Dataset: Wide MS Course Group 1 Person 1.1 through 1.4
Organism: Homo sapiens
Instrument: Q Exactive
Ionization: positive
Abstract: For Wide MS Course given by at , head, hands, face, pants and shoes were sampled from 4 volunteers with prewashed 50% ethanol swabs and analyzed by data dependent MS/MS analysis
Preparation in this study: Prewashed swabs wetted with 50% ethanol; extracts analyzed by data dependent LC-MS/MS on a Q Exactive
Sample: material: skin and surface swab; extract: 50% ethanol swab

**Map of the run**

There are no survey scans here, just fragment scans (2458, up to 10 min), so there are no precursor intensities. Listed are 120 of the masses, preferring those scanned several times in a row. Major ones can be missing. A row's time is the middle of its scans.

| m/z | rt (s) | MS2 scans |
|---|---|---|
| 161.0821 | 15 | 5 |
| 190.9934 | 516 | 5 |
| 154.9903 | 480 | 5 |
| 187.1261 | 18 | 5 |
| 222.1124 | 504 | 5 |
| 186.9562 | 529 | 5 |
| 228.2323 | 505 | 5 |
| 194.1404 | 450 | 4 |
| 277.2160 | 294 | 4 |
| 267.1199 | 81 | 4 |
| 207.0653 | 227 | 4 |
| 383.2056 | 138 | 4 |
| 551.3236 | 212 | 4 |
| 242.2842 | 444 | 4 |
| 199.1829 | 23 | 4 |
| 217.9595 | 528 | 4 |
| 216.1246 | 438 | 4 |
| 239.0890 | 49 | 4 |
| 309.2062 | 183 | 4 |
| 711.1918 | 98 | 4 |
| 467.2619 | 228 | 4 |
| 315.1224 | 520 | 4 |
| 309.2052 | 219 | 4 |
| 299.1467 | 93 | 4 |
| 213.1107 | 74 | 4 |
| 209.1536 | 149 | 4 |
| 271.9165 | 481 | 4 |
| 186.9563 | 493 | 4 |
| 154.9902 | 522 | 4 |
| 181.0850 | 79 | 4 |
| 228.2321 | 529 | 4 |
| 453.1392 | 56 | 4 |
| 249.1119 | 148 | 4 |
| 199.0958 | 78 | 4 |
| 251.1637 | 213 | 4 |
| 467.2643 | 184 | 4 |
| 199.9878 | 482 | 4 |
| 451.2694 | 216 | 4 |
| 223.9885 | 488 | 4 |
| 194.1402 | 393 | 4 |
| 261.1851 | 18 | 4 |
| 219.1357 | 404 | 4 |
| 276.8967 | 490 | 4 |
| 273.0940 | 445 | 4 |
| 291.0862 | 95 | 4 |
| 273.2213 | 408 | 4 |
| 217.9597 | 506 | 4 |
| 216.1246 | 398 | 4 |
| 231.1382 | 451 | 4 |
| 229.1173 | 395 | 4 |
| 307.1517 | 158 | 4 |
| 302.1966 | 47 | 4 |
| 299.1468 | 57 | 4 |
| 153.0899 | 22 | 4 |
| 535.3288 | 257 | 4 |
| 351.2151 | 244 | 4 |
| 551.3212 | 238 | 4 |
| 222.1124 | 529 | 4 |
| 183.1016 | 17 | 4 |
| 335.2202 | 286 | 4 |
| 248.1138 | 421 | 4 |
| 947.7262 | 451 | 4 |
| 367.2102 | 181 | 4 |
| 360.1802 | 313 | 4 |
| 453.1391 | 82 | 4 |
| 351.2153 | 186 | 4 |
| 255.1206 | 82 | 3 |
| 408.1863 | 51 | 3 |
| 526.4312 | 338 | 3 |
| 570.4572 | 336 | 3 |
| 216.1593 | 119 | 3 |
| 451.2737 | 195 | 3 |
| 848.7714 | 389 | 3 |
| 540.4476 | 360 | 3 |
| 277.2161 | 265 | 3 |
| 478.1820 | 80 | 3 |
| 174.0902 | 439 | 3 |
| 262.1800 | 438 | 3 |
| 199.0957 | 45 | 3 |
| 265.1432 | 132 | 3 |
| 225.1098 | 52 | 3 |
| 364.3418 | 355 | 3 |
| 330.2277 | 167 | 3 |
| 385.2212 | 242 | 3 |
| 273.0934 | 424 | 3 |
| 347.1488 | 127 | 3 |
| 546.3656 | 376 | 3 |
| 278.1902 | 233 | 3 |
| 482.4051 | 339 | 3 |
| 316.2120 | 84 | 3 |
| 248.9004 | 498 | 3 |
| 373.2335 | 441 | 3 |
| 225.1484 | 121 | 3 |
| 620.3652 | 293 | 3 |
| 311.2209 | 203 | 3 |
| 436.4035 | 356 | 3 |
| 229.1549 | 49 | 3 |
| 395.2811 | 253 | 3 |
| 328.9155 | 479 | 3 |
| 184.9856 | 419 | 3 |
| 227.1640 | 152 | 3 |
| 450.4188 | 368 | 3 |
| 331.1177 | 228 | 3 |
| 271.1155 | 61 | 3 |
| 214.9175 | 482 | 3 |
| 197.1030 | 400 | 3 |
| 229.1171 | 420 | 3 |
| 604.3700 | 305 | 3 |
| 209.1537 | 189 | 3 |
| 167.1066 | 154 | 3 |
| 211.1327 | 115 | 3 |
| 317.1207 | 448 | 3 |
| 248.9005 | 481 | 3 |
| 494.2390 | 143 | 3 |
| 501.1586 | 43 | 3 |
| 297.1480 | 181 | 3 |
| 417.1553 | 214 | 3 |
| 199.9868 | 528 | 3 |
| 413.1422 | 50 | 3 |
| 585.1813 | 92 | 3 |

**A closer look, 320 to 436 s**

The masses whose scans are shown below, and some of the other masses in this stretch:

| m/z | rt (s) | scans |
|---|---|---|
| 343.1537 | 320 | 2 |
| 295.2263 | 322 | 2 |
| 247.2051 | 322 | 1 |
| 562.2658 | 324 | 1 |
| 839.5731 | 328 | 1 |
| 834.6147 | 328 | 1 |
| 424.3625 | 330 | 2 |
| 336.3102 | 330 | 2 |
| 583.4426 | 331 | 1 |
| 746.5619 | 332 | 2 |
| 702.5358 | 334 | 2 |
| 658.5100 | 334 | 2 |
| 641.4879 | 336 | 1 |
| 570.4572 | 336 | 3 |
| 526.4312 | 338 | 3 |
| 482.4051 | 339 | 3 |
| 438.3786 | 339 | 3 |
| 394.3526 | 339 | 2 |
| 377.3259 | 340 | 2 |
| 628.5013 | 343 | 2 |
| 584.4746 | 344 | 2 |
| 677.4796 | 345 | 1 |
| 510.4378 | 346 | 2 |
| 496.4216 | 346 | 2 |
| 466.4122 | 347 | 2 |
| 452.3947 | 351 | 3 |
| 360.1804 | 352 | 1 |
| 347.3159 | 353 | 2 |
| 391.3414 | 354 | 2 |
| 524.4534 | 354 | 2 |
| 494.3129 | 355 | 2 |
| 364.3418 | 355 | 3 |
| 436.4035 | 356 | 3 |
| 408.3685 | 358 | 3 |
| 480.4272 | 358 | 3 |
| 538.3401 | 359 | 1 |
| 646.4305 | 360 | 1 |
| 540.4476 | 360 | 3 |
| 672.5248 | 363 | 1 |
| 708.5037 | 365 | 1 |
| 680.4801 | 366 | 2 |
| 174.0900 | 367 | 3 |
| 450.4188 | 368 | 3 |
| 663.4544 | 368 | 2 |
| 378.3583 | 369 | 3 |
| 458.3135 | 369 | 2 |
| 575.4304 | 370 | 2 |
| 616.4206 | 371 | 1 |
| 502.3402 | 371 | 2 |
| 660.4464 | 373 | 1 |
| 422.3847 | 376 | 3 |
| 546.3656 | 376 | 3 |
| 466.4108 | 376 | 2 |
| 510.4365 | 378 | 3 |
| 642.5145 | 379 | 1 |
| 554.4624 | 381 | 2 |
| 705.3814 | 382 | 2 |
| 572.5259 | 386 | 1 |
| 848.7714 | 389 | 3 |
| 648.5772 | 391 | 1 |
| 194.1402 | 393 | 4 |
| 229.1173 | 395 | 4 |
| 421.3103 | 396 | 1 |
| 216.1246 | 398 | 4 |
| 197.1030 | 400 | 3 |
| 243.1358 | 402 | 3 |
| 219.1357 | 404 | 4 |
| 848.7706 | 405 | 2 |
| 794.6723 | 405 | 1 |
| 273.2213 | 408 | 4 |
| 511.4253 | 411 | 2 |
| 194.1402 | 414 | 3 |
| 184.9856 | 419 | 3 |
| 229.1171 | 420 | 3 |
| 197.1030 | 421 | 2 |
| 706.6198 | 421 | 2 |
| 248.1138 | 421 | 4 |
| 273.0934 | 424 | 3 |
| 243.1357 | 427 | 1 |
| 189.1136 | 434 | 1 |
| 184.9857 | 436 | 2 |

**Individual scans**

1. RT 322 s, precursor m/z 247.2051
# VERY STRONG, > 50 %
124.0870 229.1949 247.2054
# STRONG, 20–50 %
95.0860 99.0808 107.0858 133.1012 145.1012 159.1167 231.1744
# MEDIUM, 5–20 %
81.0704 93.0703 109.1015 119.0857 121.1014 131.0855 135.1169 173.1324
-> Ion formula C17H27O+; adduct and structure open.
Assigned peaks:
81.0704 = C6H9+ loss of C11H18O
93.0703 = C7H9+ loss of C10H18O
95.0860 = C7H11+ loss of C10H16O
99.0808 = C6H11O+ loss of C11H16
107.0858 = C8H11+ loss of C9H16O
109.1015 = C8H13+ loss of C9H14O
119.0857 = C9H11+ loss of C8H16O
121.1014 = C9H13+ loss of C8H14O
131.0855 = C10H11+ loss of C7H16O
133.1012 = C10H13+ loss of C7H14O
135.1169 = C10H15+ loss of C7H12O
145.1012 = C11H13+ loss of C6H14O
159.1167 = C12H15+ loss of C5H12O
173.1324 = C13H17+ loss of C4H10O
229.1949 = C17H25+ loss of H2O
231.1744 = C16H23O+ loss of CH4
247.2054 = C17H27O+ precursor

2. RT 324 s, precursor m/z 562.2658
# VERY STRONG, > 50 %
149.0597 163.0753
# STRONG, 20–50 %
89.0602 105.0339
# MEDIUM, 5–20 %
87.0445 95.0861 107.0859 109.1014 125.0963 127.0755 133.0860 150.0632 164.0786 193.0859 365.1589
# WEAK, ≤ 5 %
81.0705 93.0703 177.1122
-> Ion C29H40NO10+, likely [M+NH4]+ of C29H36O10; structure open. Class: Benzene and substituted derivatives. This scan alone may not settle the call.
Assigned peaks:
81.0705 = C6H9+
87.0445 = C4H7O2+
89.0602 = C4H9O2+
93.0703 = C7H9+
95.0861 = C7H11+
105.0339 = C7H5O+
107.0859 = C8H11+
109.1014 = C8H13+
127.0755 = C7H11O2+
133.0860 = C6H13O3+
149.0597 = C9H9O2+
163.0753 = C10H11O2+
177.1122 = C8H17O4+
193.0859 = C11H13O3+
365.1589 = C19H25O7+ loss of C10H15NO3

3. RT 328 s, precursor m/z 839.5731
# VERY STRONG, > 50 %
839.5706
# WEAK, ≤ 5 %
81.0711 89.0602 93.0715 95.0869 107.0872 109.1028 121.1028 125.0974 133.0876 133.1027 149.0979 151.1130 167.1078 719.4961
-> Tentative composition C41H84NaO15+. Another ion of the same compound would help confirm this.

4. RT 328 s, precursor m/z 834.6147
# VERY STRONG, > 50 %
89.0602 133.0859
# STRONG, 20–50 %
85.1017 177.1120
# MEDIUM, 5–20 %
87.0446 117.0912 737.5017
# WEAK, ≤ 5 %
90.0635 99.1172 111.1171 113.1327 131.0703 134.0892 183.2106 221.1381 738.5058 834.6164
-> [M+NH4]+ of C41H84O15; a weak lead is CCCCCCCCCCCCCOCCOCCOCCOCCOCCOCCOCCOCCOCCOCCOCCOCCOCCOCCO or something close to it. Class: Organooxygen compounds.
Chance of each structure for C41H84O15 [M+NH4]+:
CCCCCCCCCCCCCOCCOCCOCCOCCOCCOCCOCCOCCOCCOCCOCCOCCOCCOCCO: 37%
CC(C)CCCCCCCCCCOCCOCCOCCOCCOCCOCCOCCOCCOCCOCCOCCOCCOCCOCCO: 5%
not listed: 58%
Assigned peaks:
85.1017 = C6H13+
87.0446 = C4H7O2+
89.0602 = C4H9O2+
117.0912 = C6H13O2+
131.0703 = C6H11O3+
133.0859 = C6H13O3+
177.1120 = C8H17O4+
221.1381 = C10H21O5+
834.6164 = C41H88NO15+ precursor

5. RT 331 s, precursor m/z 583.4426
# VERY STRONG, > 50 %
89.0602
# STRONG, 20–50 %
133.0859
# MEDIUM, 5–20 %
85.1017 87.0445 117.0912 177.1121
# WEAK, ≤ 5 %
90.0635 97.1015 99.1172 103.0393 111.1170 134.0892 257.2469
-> Likely Polidocanol, CCCCCCCCCCCCOCCOCCOCCOCCOCCOCCOCCOCCOCCO or a close isomer (C30H62O10, [M+H]+). Class: Organooxygen compounds.
Assigned peaks:
85.1017 = C6H13+
87.0445 = C4H7O2+
89.0602 = C4H9O2+
97.1015 = C7H13+
117.0912 = C6H13O2+
133.0859 = C6H13O3+
177.1121 = C8H17O4+

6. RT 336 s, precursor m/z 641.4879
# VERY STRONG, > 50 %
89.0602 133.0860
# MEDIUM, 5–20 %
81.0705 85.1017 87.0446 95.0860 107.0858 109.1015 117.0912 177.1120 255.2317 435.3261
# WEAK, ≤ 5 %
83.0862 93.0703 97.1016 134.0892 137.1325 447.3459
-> By mass alone: 133.0860 C6H13O3+, 117.0912 C6H13O2+, 109.1015 C8H13+, 107.0858 C8H11+, 95.0860 C7H11+, 89.0602 C4H9O2+, 87.0446 C4H7O2+, 85.1017 C6H13+, 81.0705 C6H9+.

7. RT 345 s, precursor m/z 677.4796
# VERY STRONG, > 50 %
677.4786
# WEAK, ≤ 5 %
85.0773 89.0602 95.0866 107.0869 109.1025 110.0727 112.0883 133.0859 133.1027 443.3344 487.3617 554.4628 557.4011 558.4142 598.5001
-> Tentative composition C34H70NaO11+. Another ion of the same compound would help confirm this.
Assigned peaks:
89.0602 = C4H9O2+
133.0859 = C6H13O3+
443.3344 = C23H48NaO6+
487.3617 = C25H52NaO7+ loss of C9H18O4
557.4011 = C29H58NaO8+ loss of C5H12O3
677.4786 = C34H70NaO11+ precursor

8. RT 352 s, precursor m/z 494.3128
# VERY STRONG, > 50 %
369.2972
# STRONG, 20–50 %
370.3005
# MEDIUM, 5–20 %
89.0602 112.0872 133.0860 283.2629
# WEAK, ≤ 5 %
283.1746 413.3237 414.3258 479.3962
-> By mass alone: 133.0860 C6H13O3+, 112.0872 C5H10N3+, 89.0602 C4H9O2+.

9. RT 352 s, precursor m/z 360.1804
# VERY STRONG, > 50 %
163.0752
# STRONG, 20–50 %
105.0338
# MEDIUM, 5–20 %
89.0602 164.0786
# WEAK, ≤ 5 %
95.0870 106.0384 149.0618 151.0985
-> Tentative composition C20H26NO5+. Another ion of the same compound would help confirm this.
Assigned peaks:
105.0338 = C7H5O+
163.0752 = C10H11O2+ loss of C10H15NO3

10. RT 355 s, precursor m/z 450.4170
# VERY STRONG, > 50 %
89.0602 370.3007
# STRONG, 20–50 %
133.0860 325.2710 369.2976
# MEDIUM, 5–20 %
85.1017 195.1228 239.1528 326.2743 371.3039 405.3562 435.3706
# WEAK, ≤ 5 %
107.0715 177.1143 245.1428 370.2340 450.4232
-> By mass alone: 133.0860 C6H13O3+, 89.0602 C4H9O2+, 85.1017 C6H13+.

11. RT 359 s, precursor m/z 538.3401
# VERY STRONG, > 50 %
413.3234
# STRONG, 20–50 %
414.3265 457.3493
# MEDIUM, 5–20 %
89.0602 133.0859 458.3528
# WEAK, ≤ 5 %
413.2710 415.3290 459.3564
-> By mass alone: 133.0859 C6H13O3+, 89.0602 C4H9O2+.

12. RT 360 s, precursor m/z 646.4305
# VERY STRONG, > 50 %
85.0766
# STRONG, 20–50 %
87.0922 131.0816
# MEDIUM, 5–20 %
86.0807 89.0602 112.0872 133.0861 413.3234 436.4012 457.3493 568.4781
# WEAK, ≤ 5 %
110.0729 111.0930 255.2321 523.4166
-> By mass alone: 133.0861 C6H13O3+, 131.0816 C5H11N2O2+, 112.0872 C5H10N3+, 89.0602 C4H9O2+, 87.0922 C4H11N2+, 85.0766 C4H9N2+.

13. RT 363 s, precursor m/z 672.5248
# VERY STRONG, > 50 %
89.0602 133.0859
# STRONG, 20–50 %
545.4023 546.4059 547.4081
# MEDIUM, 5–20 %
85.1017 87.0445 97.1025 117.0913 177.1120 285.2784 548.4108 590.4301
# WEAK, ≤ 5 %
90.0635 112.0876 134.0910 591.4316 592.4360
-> [M+NH4]+ of C34H70O11; a weak lead is CCCCCCCCCCCCCCOCCOCCOCCOCCOCCOCCOCCOCCOCCOCCO or something close to it. Class: Organooxygen compounds.
Chance of each structure for C34H70O11 [M+NH4]+:
CCCCCCCCCCCCCCOCCOCCOCCOCCOCCOCCOCCOCCOCCOCCO: 38%
not listed: 62%
Assigned peaks:
85.1017 = C6H13+
87.0445 = C4H7O2+
89.0602 = C4H9O2+
117.0913 = C6H13O2+
133.0859 = C6H13O3+
177.1120 = C8H17O4+
285.2784 = C18H37O2+

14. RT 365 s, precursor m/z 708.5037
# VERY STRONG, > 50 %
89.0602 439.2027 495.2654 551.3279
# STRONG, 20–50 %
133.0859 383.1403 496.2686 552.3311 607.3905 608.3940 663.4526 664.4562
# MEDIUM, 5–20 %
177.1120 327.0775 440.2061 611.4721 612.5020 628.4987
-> By mass alone: 133.0859 C6H13O3+, 89.0602 C4H9O2+.

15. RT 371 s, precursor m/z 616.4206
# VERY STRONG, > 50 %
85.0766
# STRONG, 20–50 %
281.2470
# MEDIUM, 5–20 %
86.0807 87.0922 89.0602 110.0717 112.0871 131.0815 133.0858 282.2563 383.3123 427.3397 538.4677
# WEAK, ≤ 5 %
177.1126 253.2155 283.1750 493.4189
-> By mass alone: 133.0858 C6H13O3+, 131.0815 C5H11N2O2+, 112.0871 C5H10N3+, 110.0717 C5H8N3+, 89.0602 C4H9O2+, 87.0922 C4H11N2+, 85.0766 C4H9N2+.

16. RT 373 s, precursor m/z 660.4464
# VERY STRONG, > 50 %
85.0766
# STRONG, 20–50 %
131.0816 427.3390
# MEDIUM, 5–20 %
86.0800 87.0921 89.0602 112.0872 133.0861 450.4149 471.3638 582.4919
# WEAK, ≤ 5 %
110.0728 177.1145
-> By mass alone: 133.0861 C6H13O3+, 131.0816 C5H11N2O2+, 112.0872 C5H10N3+, 89.0602 C4H9O2+, 87.0921 C4H11N2+, 85.0766 C4H9N2+.

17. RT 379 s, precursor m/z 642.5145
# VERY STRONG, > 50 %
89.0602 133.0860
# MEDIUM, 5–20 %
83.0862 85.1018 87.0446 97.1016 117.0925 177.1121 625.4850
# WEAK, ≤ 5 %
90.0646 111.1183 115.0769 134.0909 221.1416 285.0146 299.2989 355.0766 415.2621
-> [M+NH4]+ of C33H68O10; a weak lead is CCCCCCCCCCCCCCCOCCOCCOCCOCCOCCOCCOCCOCCOCCO or something close to it. Class: Organooxygen compounds.
Assigned peaks:
83.0862 = C6H11+
85.1018 = C6H13+
87.0446 = C4H7O2+
89.0602 = C4H9O2+
97.1016 = C7H13+
133.0860 = C6H13O3+
177.1121 = C8H17O4+

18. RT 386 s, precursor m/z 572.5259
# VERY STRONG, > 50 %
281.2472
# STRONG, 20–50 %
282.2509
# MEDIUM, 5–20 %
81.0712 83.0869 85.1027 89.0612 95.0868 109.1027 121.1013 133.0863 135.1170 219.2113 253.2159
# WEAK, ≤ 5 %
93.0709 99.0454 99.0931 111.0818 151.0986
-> Formula candidates: C34H70NO5+, score 0.54. Top candidate: [M+NH4]+ of C34H66O5. Under C34H70NO5+: fragments: 281.2472 C18H33O2+, 253.2159 C16H29O2+, 219.2113 C16H27+, 135.1170 C10H15+, 121.1013 C9H13+.

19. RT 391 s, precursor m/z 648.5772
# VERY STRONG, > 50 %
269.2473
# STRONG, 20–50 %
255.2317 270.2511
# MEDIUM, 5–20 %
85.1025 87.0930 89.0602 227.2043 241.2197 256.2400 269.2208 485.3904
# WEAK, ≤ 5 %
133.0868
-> By mass alone: 89.0602 C4H9O2+. Formula candidates: C37H78NO7+, score 0.21.

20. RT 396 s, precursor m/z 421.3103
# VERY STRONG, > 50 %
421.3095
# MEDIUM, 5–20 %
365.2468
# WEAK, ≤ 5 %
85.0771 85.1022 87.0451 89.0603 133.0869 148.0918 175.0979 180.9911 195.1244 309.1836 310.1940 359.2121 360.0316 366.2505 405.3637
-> By mass alone: 89.0603 C4H9O2+. Formula candidates: C29H41O2+, score 0.56.

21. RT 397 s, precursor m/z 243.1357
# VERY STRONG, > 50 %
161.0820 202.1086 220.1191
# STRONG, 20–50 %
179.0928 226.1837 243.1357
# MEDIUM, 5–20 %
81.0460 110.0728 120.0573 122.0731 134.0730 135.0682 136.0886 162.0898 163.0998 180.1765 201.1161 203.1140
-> Ion formula C12H15N6+; adduct and structure open. Another ion of the same compound would help confirm this.
Assigned peaks:
161.0820 = C8H9N4+ loss of C4H6N2
202.1086 = C10H12N5+ loss of C2H3N
243.1357 = C12H15N6+ precursor

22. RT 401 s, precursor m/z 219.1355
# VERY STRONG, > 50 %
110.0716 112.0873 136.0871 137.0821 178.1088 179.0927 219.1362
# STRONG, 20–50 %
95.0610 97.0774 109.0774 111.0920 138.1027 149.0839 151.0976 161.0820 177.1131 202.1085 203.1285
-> Ion formula C10H15N6+; adduct and structure open.
Assigned peaks:
95.0610 = C5H7N2+ loss of C5H8N4
110.0716 = C5H8N3+ loss of C5H7N3
111.0920 = C6H11N2+ loss of C4H4N4
112.0873 = C5H10N3+ loss of C5H5N3
136.0871 = C7H10N3+ loss of C3H5N3
137.0821 = C6H9N4+ loss of C4H6N2
138.1027 = C7H12N3+ loss of C3H3N3
151.0976 = C7H11N4+ loss of C3H4N2
161.0820 = C8H9N4+ loss of C2H6N2
178.1088 = C8H12N5+ loss of C2H3N
202.1085 = C10H12N5+ loss of NH3
219.1362 = C10H15N6+ precursor

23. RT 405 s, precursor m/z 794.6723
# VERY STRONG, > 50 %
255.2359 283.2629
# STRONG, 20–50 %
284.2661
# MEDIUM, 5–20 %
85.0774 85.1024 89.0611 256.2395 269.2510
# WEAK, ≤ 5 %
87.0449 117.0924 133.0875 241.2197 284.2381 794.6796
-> Ion C44H92NO10+, likely [M+NH4]+ of C44H88O10; structure open.

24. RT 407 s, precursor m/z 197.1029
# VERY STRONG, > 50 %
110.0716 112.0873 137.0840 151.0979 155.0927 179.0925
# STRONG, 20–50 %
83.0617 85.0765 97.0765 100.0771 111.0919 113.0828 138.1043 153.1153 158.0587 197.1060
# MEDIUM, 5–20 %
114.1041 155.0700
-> Ion C8H13N4O2+, likely [M+H]+ of C8H12N4O2; structure open.
Chance of each structure for C8H12N4O2 [M+H]+:
2-acetamido-3-(1H-imidazol-5-yl)propanamide, CC(=O)NC(Cc1cnc[nH]1)C(N)=O: 9%
N-acetyl-2-amino-3-(1H-imidazol-5-yl)propanamide, CC(=O)NC(=O)C(N)Cc1cnc[nH]1: 6%
CC(=N)NC(Cc1cnc[nH]1)C(=O)O (in silico): 3%
not listed: 82%
Assigned peaks:
85.0765 = C4H9N2+ loss of C4H4N2O2
97.0765 = C5H9N2+ loss of C3H4N2O2
110.0716 = C5H8N3+ loss of C3H5NO2
111.0919 = C6H11N2+ loss of C2H2N2O2
112.0873 = C5H10N3+ loss of C3H3NO2
113.0828 = C4H9N4+ loss of C4H4O2
151.0979 = C7H11N4+ loss of CH2O2
155.0927 = C6H11N4O+ loss of C2H2O
179.0925 = C8H11N4O+ loss of H2O

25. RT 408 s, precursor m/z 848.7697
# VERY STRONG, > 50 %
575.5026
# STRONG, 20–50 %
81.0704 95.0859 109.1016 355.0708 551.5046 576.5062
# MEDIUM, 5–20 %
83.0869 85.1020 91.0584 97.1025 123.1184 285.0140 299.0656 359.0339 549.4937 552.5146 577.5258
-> triacylglycerol; TG 50:2; C53H98O6; [M+NH4]+.
Assigned peaks:
81.0704 = C6H9+
85.1020 = C6H13+
95.0859 = C7H11+
109.1016 = C8H13+
551.5046 = C35H67O4+
575.5026 = C37H67O4+

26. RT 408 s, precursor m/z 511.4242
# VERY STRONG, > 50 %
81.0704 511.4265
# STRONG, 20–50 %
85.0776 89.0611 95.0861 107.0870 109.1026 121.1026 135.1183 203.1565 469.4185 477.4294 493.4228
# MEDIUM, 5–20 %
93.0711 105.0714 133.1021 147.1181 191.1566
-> By mass alone: 95.0861 C7H11+, 81.0704 C6H9+.

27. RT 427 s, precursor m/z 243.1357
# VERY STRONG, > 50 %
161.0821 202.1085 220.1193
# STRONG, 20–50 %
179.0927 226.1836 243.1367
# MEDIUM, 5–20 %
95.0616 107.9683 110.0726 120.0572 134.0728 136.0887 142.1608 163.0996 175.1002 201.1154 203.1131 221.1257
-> Ion formula C12H15N6+; adduct and structure open. Another ion of the same compound would help confirm this.
Assigned peaks:
161.0821 = C8H9N4+ loss of C4H6N2
202.1085 = C10H12N5+ loss of C2H3N
243.1367 = C12H15N6+ precursor

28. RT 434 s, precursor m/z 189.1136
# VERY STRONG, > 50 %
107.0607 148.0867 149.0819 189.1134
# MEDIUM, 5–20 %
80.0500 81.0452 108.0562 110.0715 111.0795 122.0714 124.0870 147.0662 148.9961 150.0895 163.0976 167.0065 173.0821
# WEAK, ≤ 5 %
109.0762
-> Tentative composition C10H13N4+.
Assigned peaks:
80.0500 = C5H6N+ loss of C5H7N3
81.0452 = C4H5N2+ loss of C6H8N2
107.0607 = C6H7N2+ loss of C4H6N2
108.0562 = C5H6N3+ loss of C5H7N
109.0762 = C6H9N2+ loss of C4H4N2
110.0715 = C5H8N3+ loss of C5H5N
122.0714 = C6H8N3+ loss of C4H5N
124.0870 = C6H10N3+ loss of C4H3N
147.0662 = C7H7N4+ loss of C3H6
148.0867 = C8H10N3+ loss of C2H3N
149.0819 = C7H9N4+ loss of C3H4
150.0895 = C7H10N4+•
163.0976 = C8H11N4+ loss of C2H2
173.0821 = C9H9N4+ loss of CH4
189.1134 = C10H13N4+ precursor

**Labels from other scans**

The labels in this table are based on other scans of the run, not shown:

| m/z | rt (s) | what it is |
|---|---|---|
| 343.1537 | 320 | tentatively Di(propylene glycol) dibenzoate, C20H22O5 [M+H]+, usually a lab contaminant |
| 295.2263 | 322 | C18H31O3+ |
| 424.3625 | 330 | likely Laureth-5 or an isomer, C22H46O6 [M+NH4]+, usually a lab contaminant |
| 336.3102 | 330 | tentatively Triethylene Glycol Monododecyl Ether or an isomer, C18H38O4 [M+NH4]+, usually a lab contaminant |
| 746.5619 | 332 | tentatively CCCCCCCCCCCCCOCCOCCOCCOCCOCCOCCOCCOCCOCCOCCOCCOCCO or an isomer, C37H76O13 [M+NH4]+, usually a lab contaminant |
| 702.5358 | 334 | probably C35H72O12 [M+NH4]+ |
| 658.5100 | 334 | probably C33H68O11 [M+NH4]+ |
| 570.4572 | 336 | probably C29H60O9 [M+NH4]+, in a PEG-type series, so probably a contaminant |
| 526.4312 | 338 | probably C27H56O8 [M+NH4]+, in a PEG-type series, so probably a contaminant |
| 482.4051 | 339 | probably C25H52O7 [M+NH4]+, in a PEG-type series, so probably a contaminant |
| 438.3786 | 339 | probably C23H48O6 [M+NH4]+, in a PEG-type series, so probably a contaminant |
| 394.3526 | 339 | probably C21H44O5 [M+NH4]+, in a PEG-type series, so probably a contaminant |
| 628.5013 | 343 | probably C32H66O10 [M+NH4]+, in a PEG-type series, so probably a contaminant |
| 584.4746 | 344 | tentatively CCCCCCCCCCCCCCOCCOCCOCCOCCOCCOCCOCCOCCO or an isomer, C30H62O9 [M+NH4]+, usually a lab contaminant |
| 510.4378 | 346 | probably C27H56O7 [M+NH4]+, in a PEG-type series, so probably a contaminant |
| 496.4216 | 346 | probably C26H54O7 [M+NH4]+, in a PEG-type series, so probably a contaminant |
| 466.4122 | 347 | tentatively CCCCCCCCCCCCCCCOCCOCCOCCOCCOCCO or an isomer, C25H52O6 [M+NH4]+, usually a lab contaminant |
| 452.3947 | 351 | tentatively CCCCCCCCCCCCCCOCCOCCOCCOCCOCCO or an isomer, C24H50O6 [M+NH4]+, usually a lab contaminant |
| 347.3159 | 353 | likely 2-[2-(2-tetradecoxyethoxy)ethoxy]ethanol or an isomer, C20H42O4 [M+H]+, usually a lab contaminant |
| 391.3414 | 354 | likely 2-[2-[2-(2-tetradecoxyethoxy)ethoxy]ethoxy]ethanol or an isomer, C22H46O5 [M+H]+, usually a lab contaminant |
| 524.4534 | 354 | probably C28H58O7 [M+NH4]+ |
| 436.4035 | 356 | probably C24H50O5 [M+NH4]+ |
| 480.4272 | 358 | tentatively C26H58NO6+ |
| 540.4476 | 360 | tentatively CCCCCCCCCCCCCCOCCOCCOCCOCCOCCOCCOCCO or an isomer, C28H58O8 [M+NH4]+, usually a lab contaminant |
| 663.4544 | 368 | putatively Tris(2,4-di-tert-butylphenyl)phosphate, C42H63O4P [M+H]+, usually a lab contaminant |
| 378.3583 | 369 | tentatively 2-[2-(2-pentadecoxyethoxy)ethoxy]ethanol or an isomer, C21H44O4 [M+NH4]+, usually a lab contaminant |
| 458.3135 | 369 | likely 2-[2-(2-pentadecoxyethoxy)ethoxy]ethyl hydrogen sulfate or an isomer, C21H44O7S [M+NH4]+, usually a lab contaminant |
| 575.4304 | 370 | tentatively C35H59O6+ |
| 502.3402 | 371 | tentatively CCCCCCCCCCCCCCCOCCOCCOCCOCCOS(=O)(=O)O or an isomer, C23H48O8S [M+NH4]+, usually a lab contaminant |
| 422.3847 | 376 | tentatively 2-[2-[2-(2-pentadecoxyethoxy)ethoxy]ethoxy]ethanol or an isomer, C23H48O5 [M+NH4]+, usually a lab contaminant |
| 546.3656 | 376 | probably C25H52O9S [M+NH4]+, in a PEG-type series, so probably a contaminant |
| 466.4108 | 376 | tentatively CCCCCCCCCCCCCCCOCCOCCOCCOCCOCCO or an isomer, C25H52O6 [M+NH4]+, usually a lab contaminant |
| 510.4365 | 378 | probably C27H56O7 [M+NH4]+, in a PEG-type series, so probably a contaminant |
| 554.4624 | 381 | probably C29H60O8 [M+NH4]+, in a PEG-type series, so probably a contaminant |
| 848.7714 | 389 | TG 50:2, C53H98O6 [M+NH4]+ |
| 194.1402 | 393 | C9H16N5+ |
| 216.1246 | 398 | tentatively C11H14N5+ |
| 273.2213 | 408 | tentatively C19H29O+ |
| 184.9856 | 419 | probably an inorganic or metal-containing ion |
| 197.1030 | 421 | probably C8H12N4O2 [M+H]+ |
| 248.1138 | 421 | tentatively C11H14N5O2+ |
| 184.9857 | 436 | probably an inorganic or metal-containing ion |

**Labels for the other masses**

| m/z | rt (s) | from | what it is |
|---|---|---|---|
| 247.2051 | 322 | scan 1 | C17H27O+ |
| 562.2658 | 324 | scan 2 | probably C29H36O10 [M+NH4]+ |
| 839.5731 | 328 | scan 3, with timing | probably [M+Na]+ of the molecule that gives 834.6147 (C41H84O15), usually a lab contaminant |
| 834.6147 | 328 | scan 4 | tentatively CCCCCCCCCCCCCOCCOCCOCCOCCOCCOCCOCCOCCOCCOCCOCCOCCOCCOCCO or an isomer, C41H84O15 [M+NH4]+, usually a lab contaminant |
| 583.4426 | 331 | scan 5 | likely Polidocanol or an isomer, C30H62O10 [M+H]+, usually a lab contaminant |
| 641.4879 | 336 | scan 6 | unassigned |
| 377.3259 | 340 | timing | probably [M+H]+ of the molecule that gives 394.3526 (C21H44O5), in a PEG-type series, so probably a contaminant |
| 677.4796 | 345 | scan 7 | tentatively C34H70NaO11+ |
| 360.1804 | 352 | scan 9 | tentatively C20H26NO5+ |
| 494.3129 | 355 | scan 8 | unassigned |
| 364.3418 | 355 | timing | probably [M+NH4]+ of the molecule that gives 347.3159 (likely 2-[2-(2-tetradecoxyethoxy)ethoxy]ethanol or an isomer), usually a lab contaminant |
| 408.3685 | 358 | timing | probably [M+NH4]+ of the molecule that gives 391.3414 (C22H46O5), usually a lab contaminant |
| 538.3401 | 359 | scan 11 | unassigned |
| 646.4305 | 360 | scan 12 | unassigned |
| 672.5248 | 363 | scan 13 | tentatively CCCCCCCCCCCCCCOCCOCCOCCOCCOCCOCCOCCOCCOCCOCCO or an isomer, C34H70O11 [M+NH4]+, usually a lab contaminant |
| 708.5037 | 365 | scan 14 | unassigned |
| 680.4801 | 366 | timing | probably [M+NH4]+ of the molecule that gives 663.4544 (putatively Tris(2,4-di-tert-butylphenyl)phosphate), usually a lab contaminant |
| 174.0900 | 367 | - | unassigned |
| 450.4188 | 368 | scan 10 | unassigned |
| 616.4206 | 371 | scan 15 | unassigned |
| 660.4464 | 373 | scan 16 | unassigned |
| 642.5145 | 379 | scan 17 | tentatively CCCCCCCCCCCCCCCOCCOCCOCCOCCOCCOCCOCCOCCOCCO or an isomer, C33H68O10 [M+NH4]+, usually a lab contaminant |
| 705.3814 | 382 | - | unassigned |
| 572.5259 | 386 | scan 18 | unassigned |
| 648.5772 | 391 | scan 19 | unassigned |
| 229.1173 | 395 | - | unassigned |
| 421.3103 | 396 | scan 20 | unassigned |
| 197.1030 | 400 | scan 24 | probably C8H12N4O2 [M+H]+ |
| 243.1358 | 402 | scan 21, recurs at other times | probably C12H15N6+ (perhaps background, or a peak's tail) |
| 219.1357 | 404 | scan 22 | C10H15N6+ |
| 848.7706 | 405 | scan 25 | TG 50:2, C53H98O6 [M+NH4]+ |
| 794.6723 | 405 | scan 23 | probably C44H88O10 [M+NH4]+ |
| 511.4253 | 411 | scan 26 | unassigned |
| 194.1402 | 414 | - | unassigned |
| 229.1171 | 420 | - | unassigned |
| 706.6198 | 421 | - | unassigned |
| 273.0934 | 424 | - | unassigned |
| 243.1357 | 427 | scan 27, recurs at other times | probably C12H15N6+ (perhaps background, or a peak's tail) |
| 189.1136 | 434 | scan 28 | tentatively C10H13N4+ |

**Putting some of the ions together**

- At 328 s, 2 masses probably come from one molecule, tentatively CCCCCCCCCCCCCOCCOCCOCCOCCOCCOCCOCCOCCOCCOCCOCCOCCOCCOCCO or an isomer (C41H84O15), usually a lab contaminant: 834.6147 [M+NH4]+ and 839.5731 [M+Na]+.
- At 339 s, 2 masses probably come from one molecule, C21H44O5, in a PEG-type series, so probably a contaminant: 394.3526 [M+NH4]+ and 377.3259 [M+H]+.
- At 353 s, 2 masses probably come from one molecule, likely 2-[2-(2-tetradecoxyethoxy)ethoxy]ethanol or an isomer (C20H42O4), usually a lab contaminant: 347.3159 [M+H]+ and 364.3418 [M+NH4]+.
- At 354 s, 2 masses probably come from one molecule, likely 2-[2-[2-(2-tetradecoxyethoxy)ethoxy]ethoxy]ethanol or an isomer (C22H46O5), usually a lab contaminant: 391.3414 [M+H]+ and 408.3685 [M+NH4]+.
- At 368 s, 2 masses probably come from one molecule, putatively Tris(2,4-di-tert-butylphenyl)phosphate (C42H63O4P), usually a lab contaminant: 663.4544 [M+H]+ and 680.4801 [M+NH4]+.